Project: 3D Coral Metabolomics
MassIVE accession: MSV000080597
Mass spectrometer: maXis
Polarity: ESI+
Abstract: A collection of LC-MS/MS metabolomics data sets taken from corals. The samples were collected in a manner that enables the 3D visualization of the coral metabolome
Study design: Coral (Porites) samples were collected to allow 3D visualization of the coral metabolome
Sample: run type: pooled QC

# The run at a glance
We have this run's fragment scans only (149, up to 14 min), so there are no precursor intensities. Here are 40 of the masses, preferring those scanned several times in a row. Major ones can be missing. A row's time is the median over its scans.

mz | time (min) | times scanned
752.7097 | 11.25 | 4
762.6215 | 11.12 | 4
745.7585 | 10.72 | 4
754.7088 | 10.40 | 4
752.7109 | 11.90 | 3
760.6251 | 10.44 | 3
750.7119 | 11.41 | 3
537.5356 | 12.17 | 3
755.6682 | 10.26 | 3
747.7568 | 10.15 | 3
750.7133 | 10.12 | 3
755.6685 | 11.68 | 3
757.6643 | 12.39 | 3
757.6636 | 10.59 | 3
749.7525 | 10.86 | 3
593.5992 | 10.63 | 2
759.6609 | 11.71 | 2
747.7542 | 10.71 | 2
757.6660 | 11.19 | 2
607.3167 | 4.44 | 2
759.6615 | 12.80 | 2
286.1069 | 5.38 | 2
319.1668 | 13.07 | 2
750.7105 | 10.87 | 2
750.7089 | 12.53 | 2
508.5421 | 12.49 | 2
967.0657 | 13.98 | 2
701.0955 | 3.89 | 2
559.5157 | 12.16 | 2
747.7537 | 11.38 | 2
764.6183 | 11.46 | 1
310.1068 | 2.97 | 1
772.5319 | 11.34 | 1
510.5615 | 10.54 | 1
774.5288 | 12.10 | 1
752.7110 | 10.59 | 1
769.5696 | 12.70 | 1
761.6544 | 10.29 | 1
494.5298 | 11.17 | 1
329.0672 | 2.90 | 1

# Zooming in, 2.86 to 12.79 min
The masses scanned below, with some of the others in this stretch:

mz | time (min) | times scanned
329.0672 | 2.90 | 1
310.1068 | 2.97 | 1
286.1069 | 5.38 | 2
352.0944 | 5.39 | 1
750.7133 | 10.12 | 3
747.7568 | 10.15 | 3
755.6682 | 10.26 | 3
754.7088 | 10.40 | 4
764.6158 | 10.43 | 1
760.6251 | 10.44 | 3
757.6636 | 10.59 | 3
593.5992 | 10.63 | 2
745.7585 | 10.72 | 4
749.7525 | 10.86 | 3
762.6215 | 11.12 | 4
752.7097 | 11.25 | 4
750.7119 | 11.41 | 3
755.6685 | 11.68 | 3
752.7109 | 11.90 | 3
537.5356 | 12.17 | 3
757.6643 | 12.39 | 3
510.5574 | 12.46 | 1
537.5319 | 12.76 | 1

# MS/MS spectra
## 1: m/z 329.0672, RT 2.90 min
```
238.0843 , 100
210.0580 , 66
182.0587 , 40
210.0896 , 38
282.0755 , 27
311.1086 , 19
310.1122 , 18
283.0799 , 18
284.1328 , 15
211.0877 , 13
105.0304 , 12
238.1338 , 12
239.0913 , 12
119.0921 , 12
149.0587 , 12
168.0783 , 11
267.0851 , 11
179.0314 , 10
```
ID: No formula scored well. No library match.

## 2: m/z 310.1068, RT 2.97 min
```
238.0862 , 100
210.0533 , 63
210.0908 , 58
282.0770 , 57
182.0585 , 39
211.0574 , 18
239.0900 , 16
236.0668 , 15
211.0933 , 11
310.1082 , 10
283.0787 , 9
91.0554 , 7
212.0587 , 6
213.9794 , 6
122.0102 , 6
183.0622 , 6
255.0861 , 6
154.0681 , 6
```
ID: Ion formula probably C18H16NO4+. Confidence 0.58.
Peak formulas, by exact mass: 91.0554: C7H7+; 210.0533: C13H8NO2+ loss of C5H8O2; 210.0908: C14H12NO+ loss of C4H4O3; 238.0862: C15H12NO2+ loss of C3H4O2; 282.0770: C16H12NO4+ loss of C2H4; 310.1082: C18H16NO4+ precursor

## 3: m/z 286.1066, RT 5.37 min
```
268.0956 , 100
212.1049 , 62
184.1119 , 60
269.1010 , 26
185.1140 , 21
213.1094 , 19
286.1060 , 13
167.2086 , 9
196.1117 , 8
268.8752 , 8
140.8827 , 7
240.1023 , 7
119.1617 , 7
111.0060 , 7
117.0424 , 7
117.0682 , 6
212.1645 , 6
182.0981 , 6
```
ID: Losses from the precursor: H2O to 268.0956, C2H2O3 to 212.1049. No formula scored well. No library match.

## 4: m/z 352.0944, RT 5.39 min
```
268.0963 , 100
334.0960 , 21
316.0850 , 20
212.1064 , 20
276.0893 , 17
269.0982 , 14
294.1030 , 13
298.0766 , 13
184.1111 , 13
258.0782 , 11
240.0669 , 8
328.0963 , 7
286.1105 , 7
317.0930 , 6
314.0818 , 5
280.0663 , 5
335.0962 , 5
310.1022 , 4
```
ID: [M+K]+ of C18H19NO4, probably Coumarin 314, CCOC(=O)c1cc2cc3c4c(c2oc1=O)CCCN4CCC3. Confidence 0.81. Likely class: Coumarins and derivatives.
Peak formulas, by exact mass: 212.1064: C14H14NO+ loss of C4H5KO3; 240.0669: C14H10NO3+ loss of C4H9KO; 258.0782: C14H12NO4+ loss of C4H7K; 268.0963: C16H14NO3+ (piece *C(=O)c1cc2cc3c4c(c2oc1=O)CCCN4CCC3)
Ranked candidates for C18H19NO4 [M+K]+: Coumarin 314, CCOC(=O)c1cc2cc3c4c(c2oc1=O)CCCN4CCC3, p=0.81; none of these, p=0.19

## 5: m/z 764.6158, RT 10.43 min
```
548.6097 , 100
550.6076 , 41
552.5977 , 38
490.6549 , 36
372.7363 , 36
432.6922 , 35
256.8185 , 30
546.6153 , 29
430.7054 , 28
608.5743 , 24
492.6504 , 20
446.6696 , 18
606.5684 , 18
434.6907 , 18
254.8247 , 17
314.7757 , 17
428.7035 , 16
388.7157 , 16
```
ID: Ion formula probably C42H87NO8P+. Some main peaks are unassigned, so the spectrum may be mixed.

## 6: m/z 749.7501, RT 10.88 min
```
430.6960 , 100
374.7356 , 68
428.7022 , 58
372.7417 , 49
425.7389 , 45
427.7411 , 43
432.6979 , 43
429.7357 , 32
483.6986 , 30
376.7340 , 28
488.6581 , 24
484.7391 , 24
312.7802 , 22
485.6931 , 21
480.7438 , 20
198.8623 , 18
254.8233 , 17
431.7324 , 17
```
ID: No formula scored well. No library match.

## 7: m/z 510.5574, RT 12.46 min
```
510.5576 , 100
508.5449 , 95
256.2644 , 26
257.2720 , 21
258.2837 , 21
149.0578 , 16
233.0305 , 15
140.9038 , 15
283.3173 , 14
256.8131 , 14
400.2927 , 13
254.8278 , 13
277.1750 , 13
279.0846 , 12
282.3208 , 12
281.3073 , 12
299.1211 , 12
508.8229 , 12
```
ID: Candidate ion formulas, none certain: C34H72NO+, score 0.09. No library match.

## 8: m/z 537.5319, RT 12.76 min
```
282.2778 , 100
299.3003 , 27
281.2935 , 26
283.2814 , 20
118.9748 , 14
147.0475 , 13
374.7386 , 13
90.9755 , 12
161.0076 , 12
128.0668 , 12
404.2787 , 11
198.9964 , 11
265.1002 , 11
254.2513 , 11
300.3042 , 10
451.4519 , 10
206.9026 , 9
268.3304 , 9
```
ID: Ion formula probably C34H69N2O2+.

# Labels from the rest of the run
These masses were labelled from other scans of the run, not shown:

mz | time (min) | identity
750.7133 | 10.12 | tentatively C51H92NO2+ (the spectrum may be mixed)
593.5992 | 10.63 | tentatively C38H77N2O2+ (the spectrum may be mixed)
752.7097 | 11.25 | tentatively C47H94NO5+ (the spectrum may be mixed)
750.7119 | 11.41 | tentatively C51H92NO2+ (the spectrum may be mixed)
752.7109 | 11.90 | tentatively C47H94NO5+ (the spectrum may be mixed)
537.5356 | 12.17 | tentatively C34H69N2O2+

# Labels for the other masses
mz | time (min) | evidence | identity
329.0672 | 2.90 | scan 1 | unassigned
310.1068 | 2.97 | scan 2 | tentatively C18H16NO4+
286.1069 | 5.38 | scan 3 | unassigned
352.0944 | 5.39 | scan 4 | likely Coumarin 314, C18H19NO4 [M+K]+, usually a lab contaminant
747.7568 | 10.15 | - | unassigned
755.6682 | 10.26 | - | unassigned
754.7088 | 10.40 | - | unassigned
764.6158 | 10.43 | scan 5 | tentatively C42H87NO8P+ (the spectrum may be mixed)
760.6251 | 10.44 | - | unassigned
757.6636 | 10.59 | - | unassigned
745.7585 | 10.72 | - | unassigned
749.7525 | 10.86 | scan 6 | unassigned
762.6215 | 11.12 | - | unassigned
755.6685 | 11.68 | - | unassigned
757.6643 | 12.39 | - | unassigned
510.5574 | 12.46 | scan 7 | unassigned
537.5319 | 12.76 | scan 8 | tentatively C34H69N2O2+